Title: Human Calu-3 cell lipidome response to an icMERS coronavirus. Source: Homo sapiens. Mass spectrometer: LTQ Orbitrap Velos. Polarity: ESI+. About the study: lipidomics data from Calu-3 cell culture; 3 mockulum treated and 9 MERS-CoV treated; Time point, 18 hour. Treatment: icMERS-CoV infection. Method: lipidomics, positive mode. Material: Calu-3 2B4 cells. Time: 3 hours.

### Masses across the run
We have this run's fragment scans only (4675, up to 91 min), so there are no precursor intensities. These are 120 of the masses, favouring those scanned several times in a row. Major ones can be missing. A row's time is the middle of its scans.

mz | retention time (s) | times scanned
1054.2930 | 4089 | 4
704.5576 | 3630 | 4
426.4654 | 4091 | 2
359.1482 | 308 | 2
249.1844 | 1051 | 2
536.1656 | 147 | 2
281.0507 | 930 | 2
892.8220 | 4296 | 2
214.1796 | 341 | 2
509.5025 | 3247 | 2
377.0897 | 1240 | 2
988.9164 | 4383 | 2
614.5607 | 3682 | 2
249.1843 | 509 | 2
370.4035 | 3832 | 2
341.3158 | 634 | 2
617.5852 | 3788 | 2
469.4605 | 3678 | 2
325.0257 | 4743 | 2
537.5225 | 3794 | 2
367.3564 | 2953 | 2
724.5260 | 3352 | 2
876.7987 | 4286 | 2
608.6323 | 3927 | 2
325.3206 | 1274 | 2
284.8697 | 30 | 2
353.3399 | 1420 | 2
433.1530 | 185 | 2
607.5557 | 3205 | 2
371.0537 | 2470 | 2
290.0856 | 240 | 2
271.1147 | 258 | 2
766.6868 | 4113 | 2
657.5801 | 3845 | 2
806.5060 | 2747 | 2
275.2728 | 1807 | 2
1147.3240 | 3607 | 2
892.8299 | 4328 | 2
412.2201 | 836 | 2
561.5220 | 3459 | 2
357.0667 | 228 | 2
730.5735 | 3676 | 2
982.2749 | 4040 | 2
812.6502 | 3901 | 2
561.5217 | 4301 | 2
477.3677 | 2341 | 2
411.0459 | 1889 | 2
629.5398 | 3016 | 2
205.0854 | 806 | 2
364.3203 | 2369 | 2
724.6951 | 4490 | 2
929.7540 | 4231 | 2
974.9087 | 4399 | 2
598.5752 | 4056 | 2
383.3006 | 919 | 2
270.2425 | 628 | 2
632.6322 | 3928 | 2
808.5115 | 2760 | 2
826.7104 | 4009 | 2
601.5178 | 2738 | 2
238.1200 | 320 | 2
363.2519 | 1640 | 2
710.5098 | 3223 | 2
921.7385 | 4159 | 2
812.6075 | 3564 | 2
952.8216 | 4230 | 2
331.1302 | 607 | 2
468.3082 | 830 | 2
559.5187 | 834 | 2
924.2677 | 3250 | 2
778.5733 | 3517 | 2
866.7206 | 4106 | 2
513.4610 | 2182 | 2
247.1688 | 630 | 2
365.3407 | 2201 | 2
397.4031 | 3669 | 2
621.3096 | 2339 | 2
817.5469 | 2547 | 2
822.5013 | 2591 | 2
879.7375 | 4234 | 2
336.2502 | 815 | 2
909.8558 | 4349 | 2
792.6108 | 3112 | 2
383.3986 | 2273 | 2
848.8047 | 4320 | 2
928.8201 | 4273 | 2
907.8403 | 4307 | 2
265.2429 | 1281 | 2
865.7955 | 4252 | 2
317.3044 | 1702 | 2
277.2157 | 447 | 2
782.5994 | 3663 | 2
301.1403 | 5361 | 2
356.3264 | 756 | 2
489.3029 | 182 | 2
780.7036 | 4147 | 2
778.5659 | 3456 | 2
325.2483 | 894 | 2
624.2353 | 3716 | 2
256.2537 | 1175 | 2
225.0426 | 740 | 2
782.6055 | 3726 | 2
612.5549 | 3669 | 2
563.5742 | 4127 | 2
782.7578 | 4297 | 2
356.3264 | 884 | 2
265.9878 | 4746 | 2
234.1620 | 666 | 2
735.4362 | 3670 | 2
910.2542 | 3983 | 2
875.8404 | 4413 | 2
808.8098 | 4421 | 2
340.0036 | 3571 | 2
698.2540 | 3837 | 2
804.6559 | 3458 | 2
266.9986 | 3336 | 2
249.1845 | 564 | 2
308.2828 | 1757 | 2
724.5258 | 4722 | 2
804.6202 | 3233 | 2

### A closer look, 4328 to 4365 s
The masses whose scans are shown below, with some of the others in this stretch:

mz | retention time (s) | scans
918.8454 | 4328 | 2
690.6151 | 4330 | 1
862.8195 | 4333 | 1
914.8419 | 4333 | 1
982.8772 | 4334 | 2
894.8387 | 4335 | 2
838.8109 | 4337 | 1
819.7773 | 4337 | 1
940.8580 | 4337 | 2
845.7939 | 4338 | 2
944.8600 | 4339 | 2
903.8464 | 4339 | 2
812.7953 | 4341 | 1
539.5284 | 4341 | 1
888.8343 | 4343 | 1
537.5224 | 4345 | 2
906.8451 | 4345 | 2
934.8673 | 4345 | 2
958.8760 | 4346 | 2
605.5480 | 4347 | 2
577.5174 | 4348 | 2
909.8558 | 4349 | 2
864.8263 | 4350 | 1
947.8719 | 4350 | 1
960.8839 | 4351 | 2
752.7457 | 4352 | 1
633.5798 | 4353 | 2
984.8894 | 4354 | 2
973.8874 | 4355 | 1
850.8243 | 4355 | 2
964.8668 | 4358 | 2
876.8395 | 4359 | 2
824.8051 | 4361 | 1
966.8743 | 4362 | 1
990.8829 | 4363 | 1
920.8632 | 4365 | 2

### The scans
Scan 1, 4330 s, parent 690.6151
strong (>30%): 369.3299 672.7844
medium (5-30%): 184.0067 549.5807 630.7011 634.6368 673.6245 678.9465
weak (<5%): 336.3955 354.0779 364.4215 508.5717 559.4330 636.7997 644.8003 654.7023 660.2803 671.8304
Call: Ion formula probably C47H80NO2+. This scan alone may not settle the call. Much of the strong signal is not assigned to this ion.

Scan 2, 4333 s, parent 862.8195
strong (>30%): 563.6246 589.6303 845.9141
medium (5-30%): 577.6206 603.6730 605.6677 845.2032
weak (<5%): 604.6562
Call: Ion formula probably C55H108NO5+. This scan alone may not settle the call.

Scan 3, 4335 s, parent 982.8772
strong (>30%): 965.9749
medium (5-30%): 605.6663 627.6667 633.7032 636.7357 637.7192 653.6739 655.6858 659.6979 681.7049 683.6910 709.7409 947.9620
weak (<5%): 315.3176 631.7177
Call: Ion formula probably C63H116NO6+. This scan alone may not settle the call.

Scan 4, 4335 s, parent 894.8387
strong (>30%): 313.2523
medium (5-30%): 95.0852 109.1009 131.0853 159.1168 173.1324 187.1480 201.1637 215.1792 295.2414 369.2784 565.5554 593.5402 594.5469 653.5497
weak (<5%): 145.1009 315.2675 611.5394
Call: Ion formula probably C56H110NO6+.

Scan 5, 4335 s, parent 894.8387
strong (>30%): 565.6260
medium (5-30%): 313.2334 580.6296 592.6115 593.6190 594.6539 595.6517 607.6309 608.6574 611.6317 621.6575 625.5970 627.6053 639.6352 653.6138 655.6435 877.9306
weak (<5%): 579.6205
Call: Ion formula probably C56H110NO6+.

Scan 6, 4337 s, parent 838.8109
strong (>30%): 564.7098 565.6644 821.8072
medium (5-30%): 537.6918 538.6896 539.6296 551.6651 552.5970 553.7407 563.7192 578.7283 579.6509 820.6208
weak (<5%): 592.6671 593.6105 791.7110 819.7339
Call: Ion formula probably C53H106NO5+. The selected precursor is its M+2 isotope peak.

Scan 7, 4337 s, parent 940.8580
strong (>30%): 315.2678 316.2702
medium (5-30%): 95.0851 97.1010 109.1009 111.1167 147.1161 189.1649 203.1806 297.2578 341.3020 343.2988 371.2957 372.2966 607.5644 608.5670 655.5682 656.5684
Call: Low-mass fragments fit 147.1161 C11H15+, 111.1167 C8H15+, 109.1009 C8H13+, 97.1010 C7H13+, 95.0851 C7H11+. No confident formula. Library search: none.

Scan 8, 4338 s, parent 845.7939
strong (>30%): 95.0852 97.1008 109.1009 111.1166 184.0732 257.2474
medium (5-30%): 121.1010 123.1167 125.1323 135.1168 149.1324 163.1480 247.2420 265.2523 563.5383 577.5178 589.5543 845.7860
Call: Low-mass fragments fit 163.1480 C12H19+, 149.1324 C11H17+, 135.1168 C10H15+, 125.1323 C9H17+, 123.1167 C9H15+, 121.1010 C9H13+, 111.1166 C8H15+, 109.1009 C8H13+, 97.1008 C7H13+, 95.0852 C7H11+. No confident formula. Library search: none.

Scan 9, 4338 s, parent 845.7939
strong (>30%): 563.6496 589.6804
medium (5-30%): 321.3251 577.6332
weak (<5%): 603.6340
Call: Ion formula probably C55H105O5+. This scan alone may not settle the call.

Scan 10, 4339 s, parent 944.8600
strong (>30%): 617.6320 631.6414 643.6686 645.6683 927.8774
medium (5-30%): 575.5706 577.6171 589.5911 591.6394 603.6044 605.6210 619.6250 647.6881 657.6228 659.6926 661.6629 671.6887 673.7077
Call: Ion formula probably C60H114NO6+.

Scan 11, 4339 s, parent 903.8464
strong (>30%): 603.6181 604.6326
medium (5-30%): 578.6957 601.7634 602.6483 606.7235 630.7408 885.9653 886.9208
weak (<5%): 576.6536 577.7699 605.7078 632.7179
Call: Ion formula probably C57H111N2O5+. Another ion of the same compound would help confirm this.

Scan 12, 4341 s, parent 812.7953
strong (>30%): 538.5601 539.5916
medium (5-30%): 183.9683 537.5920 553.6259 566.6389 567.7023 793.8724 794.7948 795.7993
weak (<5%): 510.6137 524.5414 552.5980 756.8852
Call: Ion formula probably C51H104NO5+. The selected precursor is its M+2 isotope peak.

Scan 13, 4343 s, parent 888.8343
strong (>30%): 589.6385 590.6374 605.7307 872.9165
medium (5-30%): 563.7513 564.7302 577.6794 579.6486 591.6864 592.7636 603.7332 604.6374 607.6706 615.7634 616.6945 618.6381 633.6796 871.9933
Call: Ion formula probably C57H110NO5+. This scan alone may not settle the call.

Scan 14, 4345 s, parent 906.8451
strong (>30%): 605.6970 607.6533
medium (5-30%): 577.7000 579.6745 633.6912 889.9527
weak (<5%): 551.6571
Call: Ion formula probably C57H112NO6+. This scan alone may not settle the call. Estimated probability 0.70.
Peak assignments: 633.6912 C44H89O+ | 605.6970 C43H89+

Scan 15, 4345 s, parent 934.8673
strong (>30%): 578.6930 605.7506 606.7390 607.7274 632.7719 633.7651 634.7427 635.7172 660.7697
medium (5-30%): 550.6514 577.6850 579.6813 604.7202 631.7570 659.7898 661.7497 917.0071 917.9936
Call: Ion formula probably C59H114NO6+. The selected precursor is its M+2 isotope peak.

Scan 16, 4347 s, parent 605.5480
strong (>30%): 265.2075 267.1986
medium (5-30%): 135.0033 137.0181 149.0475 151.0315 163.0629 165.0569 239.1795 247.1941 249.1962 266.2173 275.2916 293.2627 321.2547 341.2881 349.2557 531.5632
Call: Composition C39H73O4+; not identified further. This scan alone may not settle the call. Much of the strong signal is not assigned to this ion.

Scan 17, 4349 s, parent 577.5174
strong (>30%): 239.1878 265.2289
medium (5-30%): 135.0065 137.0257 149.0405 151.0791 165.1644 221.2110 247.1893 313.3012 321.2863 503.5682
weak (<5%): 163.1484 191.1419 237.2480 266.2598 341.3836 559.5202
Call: Ion formula probably C37H69O4+. This scan alone may not settle the call. Much of the strong signal is not assigned to this ion.

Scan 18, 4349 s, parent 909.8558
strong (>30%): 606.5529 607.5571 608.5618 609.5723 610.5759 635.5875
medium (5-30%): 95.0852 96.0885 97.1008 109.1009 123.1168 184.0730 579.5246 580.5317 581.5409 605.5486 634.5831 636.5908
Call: Composition C56H113N2O6+; not identified further. Another ion of the same compound would help confirm this.

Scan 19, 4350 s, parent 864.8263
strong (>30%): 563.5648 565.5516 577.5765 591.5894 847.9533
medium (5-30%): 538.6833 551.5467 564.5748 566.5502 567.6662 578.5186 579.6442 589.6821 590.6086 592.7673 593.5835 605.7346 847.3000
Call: Ion formula probably C55H108NO5+. The selected precursor is its M+2 isotope peak.

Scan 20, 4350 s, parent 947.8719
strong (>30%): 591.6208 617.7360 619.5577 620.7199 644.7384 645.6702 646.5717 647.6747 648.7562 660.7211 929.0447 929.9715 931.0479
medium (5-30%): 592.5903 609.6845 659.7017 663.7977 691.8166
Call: Ion formula probably C59H115N2O6+. Another ion of the same compound would help confirm this.

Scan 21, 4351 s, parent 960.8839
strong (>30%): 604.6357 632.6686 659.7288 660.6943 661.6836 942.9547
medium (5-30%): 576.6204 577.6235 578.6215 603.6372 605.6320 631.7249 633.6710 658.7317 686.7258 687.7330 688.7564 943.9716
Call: Composition C61H116NO6+; not identified further. The selected precursor is its M+2 isotope peak.

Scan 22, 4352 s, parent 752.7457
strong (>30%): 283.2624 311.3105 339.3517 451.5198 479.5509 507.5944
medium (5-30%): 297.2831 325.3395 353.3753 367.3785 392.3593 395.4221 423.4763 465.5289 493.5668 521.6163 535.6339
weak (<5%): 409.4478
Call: Ion formula probably C48H98NO4+. This scan alone may not settle the call.

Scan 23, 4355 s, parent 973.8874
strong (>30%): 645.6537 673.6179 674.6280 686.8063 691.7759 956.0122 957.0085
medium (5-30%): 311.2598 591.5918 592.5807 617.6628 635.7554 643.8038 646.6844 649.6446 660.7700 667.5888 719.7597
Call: Ion formula probably C61H117N2O6+. Another ion of the same compound would help confirm this.

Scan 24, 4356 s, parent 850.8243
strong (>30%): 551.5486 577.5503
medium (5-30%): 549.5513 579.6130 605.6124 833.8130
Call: Ion formula probably C54H108NO5+. This scan alone may not settle the call.

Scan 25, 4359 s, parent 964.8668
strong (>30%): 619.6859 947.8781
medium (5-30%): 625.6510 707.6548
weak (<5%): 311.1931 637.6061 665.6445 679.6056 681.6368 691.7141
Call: Ion formula probably C63H114NO5+. This scan alone may not settle the call.

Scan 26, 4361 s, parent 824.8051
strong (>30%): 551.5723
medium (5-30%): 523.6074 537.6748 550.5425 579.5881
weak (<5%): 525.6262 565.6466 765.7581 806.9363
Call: Ion formula probably C52H106NO5+. This scan alone may not settle the call.

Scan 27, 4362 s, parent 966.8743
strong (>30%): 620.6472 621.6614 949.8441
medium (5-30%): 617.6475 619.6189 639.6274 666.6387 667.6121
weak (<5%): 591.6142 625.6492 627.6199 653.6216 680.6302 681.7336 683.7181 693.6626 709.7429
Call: Ion formula probably C63H114NO5+. The selected precursor is its M+2 isotope peak. Estimated probability 0.72.

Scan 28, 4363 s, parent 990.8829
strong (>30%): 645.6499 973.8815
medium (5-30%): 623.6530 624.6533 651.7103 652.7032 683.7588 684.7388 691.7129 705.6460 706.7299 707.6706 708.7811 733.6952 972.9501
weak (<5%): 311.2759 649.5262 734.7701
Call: Ion formula probably C65H116NO5+.

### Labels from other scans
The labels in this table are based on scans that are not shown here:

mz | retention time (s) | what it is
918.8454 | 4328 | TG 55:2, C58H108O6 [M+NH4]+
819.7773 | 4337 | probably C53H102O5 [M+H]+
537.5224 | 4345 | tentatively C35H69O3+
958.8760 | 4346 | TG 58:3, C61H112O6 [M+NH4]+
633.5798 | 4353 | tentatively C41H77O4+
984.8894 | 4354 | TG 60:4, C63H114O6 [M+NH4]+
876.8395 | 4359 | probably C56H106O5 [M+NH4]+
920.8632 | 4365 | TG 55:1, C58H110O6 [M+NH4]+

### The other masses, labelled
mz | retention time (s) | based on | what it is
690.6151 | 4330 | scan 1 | tentatively C47H80NO2+ (the spectrum may be mixed)
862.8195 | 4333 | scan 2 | tentatively C55H108NO5+
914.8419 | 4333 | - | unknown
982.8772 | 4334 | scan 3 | tentatively C63H116NO6+
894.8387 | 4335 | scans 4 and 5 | perhaps an isotope peak of C56H110NO6+
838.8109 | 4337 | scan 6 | perhaps an isotope peak of C53H106NO5+
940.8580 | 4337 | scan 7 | unknown
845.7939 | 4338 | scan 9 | tentatively C55H105O5+
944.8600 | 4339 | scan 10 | tentatively C60H114NO6+
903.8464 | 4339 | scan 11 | tentatively C57H111N2O5+
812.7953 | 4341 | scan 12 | perhaps an isotope peak of C51H104NO5+
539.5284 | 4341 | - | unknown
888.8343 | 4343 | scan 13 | tentatively C57H110NO5+
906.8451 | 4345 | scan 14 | tentatively C57H112NO6+
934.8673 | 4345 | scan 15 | perhaps an isotope peak of C59H114NO6+
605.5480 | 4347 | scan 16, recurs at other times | probably C39H73O4+ (the spectrum may be mixed) (perhaps background, or a peak's tail)
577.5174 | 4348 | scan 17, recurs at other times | tentatively C37H69O4+ (the spectrum may be mixed) (perhaps background, or a peak's tail)
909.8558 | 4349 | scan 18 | probably C56H113N2O6+
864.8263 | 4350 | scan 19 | perhaps an isotope peak of C55H108NO5+
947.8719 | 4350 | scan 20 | tentatively C59H115N2O6+
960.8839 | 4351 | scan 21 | perhaps an isotope peak of C61H116NO6+
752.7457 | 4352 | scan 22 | tentatively C48H98NO4+
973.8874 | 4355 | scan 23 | tentatively C61H117N2O6+
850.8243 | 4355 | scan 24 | tentatively C54H108NO5+
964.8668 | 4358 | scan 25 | tentatively C63H114NO5+
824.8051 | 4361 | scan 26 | tentatively C52H106NO5+
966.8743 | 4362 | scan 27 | perhaps an isotope peak of C63H114NO5+
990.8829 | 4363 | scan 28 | tentatively C65H116NO5+